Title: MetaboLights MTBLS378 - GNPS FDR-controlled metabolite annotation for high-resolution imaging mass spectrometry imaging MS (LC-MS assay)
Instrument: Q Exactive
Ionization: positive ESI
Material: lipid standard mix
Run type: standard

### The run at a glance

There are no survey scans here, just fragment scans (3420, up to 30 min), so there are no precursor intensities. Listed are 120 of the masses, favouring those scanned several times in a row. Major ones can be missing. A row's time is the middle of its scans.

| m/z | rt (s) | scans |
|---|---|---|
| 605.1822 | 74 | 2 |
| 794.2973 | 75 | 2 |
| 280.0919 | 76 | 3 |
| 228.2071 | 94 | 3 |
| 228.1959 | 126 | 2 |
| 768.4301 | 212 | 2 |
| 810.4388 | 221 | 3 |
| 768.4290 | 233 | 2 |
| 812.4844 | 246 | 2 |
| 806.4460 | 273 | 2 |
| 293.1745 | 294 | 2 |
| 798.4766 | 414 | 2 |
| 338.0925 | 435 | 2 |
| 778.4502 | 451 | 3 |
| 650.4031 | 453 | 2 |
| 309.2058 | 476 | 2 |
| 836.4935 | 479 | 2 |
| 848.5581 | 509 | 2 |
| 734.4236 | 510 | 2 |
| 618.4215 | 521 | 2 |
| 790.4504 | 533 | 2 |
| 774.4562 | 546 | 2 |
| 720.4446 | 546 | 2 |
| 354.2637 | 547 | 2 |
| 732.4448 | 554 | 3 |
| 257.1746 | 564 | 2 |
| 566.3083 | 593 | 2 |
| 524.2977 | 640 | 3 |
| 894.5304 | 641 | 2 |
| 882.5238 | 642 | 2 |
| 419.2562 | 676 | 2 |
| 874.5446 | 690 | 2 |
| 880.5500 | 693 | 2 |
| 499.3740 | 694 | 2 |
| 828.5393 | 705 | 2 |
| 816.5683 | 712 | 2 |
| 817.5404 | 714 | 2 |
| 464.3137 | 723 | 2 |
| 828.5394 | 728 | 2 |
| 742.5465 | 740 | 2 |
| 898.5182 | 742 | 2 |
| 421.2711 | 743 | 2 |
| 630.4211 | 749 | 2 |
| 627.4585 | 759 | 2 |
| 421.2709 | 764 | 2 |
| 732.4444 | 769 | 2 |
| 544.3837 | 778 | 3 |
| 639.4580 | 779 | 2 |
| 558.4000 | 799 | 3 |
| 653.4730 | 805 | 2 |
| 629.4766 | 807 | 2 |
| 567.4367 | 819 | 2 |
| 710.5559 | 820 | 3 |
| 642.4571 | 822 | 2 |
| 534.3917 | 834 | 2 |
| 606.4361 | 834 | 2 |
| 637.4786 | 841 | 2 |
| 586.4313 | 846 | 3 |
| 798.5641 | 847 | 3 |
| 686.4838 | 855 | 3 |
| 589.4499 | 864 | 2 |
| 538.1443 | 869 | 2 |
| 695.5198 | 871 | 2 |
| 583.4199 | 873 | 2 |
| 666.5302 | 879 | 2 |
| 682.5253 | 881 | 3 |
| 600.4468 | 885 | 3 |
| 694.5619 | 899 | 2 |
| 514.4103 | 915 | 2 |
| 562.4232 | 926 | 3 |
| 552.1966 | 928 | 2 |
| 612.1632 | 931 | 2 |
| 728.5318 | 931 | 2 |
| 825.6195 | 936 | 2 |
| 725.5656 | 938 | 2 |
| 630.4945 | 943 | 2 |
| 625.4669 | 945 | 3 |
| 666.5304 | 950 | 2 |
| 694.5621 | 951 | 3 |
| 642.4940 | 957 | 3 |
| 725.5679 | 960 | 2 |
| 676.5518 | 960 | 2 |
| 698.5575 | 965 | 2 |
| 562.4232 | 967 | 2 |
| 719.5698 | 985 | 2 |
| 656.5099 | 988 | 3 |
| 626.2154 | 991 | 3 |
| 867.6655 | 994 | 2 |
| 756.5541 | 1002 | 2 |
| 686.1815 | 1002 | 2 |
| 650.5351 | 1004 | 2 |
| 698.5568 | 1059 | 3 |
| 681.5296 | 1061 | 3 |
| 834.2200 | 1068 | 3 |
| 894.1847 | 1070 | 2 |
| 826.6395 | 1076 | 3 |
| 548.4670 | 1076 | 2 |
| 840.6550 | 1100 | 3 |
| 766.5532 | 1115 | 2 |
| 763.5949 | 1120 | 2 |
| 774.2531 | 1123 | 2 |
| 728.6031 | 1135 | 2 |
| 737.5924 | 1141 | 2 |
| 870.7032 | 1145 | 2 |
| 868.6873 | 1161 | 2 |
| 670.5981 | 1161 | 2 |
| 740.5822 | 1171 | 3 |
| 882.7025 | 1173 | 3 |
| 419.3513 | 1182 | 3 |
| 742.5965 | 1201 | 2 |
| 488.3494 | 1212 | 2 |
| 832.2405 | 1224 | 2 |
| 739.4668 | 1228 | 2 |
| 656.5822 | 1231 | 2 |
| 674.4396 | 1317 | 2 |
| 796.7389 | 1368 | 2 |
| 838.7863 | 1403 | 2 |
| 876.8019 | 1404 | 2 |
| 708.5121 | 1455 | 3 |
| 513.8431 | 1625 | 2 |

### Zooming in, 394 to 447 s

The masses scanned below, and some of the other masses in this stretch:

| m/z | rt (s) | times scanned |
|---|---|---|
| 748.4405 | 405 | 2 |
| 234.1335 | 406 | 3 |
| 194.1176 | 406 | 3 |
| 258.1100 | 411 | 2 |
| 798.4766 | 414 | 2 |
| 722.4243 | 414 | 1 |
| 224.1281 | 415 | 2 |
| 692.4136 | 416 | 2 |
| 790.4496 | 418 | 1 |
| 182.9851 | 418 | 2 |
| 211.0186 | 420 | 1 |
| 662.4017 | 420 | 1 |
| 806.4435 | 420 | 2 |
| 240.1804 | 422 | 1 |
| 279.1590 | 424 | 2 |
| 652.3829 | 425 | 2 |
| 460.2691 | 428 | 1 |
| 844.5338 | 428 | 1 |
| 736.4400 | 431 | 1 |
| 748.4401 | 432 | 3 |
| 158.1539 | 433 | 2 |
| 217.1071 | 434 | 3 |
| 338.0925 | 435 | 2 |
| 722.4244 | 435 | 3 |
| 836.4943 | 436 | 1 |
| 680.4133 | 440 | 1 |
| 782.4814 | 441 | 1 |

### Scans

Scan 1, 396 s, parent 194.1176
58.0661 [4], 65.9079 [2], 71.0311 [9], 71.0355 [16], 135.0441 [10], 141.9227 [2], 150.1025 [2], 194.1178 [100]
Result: Best ion formula, uncertain: C11H16NO2+.

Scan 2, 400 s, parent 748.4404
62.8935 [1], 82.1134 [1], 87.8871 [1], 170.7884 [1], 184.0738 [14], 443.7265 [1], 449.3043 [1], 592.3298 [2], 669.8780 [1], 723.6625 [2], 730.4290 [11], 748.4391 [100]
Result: Precursor loses H2O to 730.4290. Tentative formulas, best first: C42H63NNaO9+ 0.45. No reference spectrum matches.

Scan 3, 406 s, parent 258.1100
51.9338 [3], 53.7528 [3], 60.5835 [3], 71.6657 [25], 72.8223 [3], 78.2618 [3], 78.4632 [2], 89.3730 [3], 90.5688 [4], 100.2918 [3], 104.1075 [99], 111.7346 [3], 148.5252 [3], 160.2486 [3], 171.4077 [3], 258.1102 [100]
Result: Best ion formula, uncertain: C8H21NO6P+. This scan alone may not settle the call. (p = 0.83).
Peak formulas, by exact mass: 104.1075 C5H14NO+; 258.1102 C8H21NO6P+ precursor

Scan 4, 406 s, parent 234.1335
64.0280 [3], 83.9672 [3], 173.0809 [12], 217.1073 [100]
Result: Best ion formula, uncertain: C10H20NO5+. This scan alone may not settle the call. (p = 0.84).
Peak formulas, by exact mass: 173.0809 C8H13O4+; 217.1073 C10H17O5+

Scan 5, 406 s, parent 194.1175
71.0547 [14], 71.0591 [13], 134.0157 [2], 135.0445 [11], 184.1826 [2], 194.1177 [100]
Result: The ion is C11H16NO2+. This scan alone may not settle the call.

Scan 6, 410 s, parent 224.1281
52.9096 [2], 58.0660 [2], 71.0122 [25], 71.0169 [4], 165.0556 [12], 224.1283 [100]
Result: Best ion formula, uncertain: C12H18NO3+. This scan alone may not settle the call. (p = 0.79).
Peak formulas, by exact mass: 58.0660 C3H8N+; 71.0122 C3H3O2+; 165.0556 C9H9O3+; 224.1283 C12H18NO3+ precursor

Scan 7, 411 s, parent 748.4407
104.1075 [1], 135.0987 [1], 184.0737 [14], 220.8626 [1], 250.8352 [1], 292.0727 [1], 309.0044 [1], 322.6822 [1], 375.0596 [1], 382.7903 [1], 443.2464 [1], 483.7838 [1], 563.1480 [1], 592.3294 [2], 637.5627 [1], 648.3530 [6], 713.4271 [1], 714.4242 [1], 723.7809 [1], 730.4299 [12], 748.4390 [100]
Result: Precursor loses H2O to 730.4299. By mass alone: 104.1075 C5H14NO+. No formula scored well. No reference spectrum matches.

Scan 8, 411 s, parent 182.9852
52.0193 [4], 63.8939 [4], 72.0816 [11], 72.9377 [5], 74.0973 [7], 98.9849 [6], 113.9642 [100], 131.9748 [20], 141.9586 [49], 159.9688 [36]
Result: Likely inorganic or metal-containing ion. (p = 0.80)

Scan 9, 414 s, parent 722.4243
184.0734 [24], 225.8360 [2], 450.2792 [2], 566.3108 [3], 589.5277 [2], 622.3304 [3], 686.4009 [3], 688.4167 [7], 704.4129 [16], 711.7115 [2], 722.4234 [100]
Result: Precursor loses H2O to 704.4129, 2 H2O to 686.4009. No formula scored well. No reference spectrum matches.

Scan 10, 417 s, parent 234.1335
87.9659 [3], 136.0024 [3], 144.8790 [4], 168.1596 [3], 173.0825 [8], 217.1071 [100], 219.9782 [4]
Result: [M+NH4]+ of C10H16O5, probably Lactone G (AA-DEG), O=C1CCCCC(=O)OCCOCCO1. This scan alone may not settle the call. (p = 0.80).
Peak formulas, by exact mass: 217.1071 C10H17O5+
Candidates for C10H16O5 [M+NH4]+, with the chance of each: Lactone G (AA-DEG), O=C1CCCCC(=O)OCCOCCO1 (0.80); not listed (0.20)

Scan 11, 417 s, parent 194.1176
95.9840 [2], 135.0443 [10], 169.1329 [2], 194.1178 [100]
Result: Best ion formula, uncertain: C11H16NO2+. This scan alone may not settle the call. (p = 0.75).
Peak formulas, by exact mass: 135.0443 C8H7O2+; 194.1178 C11H16NO2+ precursor

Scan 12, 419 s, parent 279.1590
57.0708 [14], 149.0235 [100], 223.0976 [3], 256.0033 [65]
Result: C16H23O4+; most likely C16H22O4 as [M+H]+. No structure assigned. (p = 0.97). Class: Benzene and substituted derivatives.
Peak formulas, by exact mass: 57.0708 C4H9+; 149.0235 C8H5O3+

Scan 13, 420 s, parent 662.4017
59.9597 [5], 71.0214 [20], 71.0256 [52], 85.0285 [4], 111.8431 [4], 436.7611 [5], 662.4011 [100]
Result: Best ion formula, uncertain: C33H57N3NaO9+.

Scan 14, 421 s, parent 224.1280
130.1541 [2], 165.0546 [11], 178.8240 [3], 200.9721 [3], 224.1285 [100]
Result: Best ion formula, uncertain: C12H18NO3+. This scan alone may not settle the call. (p = 0.69).
Peak formulas, by exact mass: 165.0546 C9H9O3+; 224.1285 C12H18NO3+ precursor

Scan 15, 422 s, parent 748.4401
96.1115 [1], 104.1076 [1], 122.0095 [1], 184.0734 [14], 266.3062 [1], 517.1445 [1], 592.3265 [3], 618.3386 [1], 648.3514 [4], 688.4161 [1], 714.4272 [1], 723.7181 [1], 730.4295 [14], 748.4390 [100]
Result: Precursor loses H2O to 730.4295. By mass alone: 104.1076 C5H14NO+. No formula scored well. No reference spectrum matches.

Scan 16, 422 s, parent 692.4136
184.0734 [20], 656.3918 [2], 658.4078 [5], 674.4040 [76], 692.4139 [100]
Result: Tentative formulas, best first: C32H64NNaO11P+ 0.70; C39H59NNaO8+ 0.16; C36H58N3O10+ 0.13. The first would be C32H64NO11P as [M+Na]+. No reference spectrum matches.

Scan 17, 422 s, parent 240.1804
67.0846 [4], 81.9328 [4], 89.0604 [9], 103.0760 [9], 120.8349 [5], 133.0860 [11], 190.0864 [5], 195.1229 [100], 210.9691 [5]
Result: C10H26NO5+; most likely C10H22O5 as [M+NH4]+. No structure assigned. (p = 0.77). Class: Organooxygen compounds.
Peak formulas, by exact mass: 89.0604 C4H9O2+; 103.0760 C5H11O2+; 195.1229 C8H19O5+
Candidates for C10H22O5 [M+NH4]+, with the chance of each: 3,6,9,12-Tetraoxatetradecan-1-ol, CCOCCOCCOCCOCCO (0.35); not listed (0.65)

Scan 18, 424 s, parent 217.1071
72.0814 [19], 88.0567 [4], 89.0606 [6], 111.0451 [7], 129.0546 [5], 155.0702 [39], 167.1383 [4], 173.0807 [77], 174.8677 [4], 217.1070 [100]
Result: Best ion formula, uncertain: C10H17O5+. This scan alone may not settle the call. (p = 0.78).
Peak formulas, by exact mass: 89.0606 C4H9O2+; 111.0451 C6H7O2+; 129.0546 C6H9O3+; 155.0702 C8H11O3+; 173.0807 C8H13O4+; 217.1070 C10H17O5+ precursor
Candidates for C10H16O5 [M+H]+, with the chance of each: Lactone G (AA-DEG), O=C1CCCCC(=O)OCCOCCO1 (0.45); not listed (0.55)

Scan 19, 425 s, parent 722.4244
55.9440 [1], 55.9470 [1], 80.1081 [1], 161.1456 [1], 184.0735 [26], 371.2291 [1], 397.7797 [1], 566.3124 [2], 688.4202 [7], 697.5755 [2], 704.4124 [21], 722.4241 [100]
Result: Precursor loses H2O to 704.4124. Tentative formulas, best first: C35H65NO12P+ 0.42. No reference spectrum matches.

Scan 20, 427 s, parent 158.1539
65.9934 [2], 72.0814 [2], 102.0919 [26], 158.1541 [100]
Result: Best ion formula, uncertain: C9H20NO+. This scan alone may not settle the call. (p = 0.67).
Peak formulas, by exact mass: 72.0814 C4H10N+; 102.0919 C5H12NO+; 158.1541 C9H20NO+ precursor

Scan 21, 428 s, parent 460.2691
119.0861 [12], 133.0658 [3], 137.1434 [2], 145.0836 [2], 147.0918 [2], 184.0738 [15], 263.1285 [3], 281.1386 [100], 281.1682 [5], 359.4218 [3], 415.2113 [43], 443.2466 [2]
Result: Best ion formula, uncertain: C26H38NO6+. (p = 0.50).
Peak formulas, by exact mass: 119.0861 C9H11+; 281.1386 C15H21O5+; 415.2113 C24H31O6+

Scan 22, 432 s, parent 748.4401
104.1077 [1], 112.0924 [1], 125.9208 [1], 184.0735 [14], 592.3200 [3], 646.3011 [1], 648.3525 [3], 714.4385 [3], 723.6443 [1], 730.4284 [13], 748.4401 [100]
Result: Precursor loses H2O to 730.4284. By mass alone: 104.1077 C5H14NO+. No formula scored well. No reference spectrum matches.

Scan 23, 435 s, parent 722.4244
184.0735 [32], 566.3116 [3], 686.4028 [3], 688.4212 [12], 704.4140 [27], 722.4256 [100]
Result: Tentative formulas, best first: C35H65NO12P+ 0.36. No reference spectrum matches.

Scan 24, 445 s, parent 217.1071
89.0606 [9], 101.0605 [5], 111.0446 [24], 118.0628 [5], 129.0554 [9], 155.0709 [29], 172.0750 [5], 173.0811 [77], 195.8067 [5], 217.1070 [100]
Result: By mass alone: 155.0709 C8H11O3+, 129.0554 C6H9O3+, 111.0446 C6H7O2+, 101.0605 C5H9O2+. Tentative formulas, best first: C10H17O5+ 0.41. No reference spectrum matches.

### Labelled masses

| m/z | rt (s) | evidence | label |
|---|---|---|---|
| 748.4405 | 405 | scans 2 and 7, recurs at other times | not assigned (perhaps background, or a peak's tail) |
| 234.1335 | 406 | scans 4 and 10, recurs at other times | likely Lactone G (AA-DEG), C10H16O5 [M+NH4]+, usually a lab contaminant (perhaps background, or a peak's tail) |
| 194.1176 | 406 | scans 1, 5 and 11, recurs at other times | tentatively C11H16NO2+ (perhaps background, or a peak's tail) |
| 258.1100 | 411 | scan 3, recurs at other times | tentatively C8H21NO6P+ (perhaps background, or a peak's tail) |
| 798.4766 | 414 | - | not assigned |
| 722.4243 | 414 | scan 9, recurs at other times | not assigned (perhaps background, or a peak's tail) |
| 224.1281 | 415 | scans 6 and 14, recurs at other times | tentatively C12H18NO3+ (perhaps background, or a peak's tail) |
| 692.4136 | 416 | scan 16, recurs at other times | not assigned (perhaps background, or a peak's tail) |
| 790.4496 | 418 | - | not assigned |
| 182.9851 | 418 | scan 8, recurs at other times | probably an inorganic or metal-containing ion (perhaps background, or a peak's tail) |
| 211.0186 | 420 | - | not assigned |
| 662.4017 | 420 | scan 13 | tentatively C33H57N3NaO9+ |
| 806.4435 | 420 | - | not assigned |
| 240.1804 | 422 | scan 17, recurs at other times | probably C10H22O5 [M+NH4]+ (perhaps background, or a peak's tail) |
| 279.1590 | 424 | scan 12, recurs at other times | probably C16H22O4 [M+H]+ (perhaps background, or a peak's tail) |
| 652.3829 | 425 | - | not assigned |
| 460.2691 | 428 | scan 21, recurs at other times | tentatively C26H38NO6+ (perhaps background, or a peak's tail) |
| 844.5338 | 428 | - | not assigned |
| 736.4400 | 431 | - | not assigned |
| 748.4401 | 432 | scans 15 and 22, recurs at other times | not assigned (perhaps background, or a peak's tail) |
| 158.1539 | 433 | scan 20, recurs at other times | tentatively C9H20NO+ (perhaps background, or a peak's tail) |
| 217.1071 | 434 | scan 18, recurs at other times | tentatively C10H17O5+ (perhaps background, or a peak's tail) |
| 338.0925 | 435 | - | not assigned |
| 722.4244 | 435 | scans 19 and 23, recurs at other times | not assigned (perhaps background, or a peak's tail) |
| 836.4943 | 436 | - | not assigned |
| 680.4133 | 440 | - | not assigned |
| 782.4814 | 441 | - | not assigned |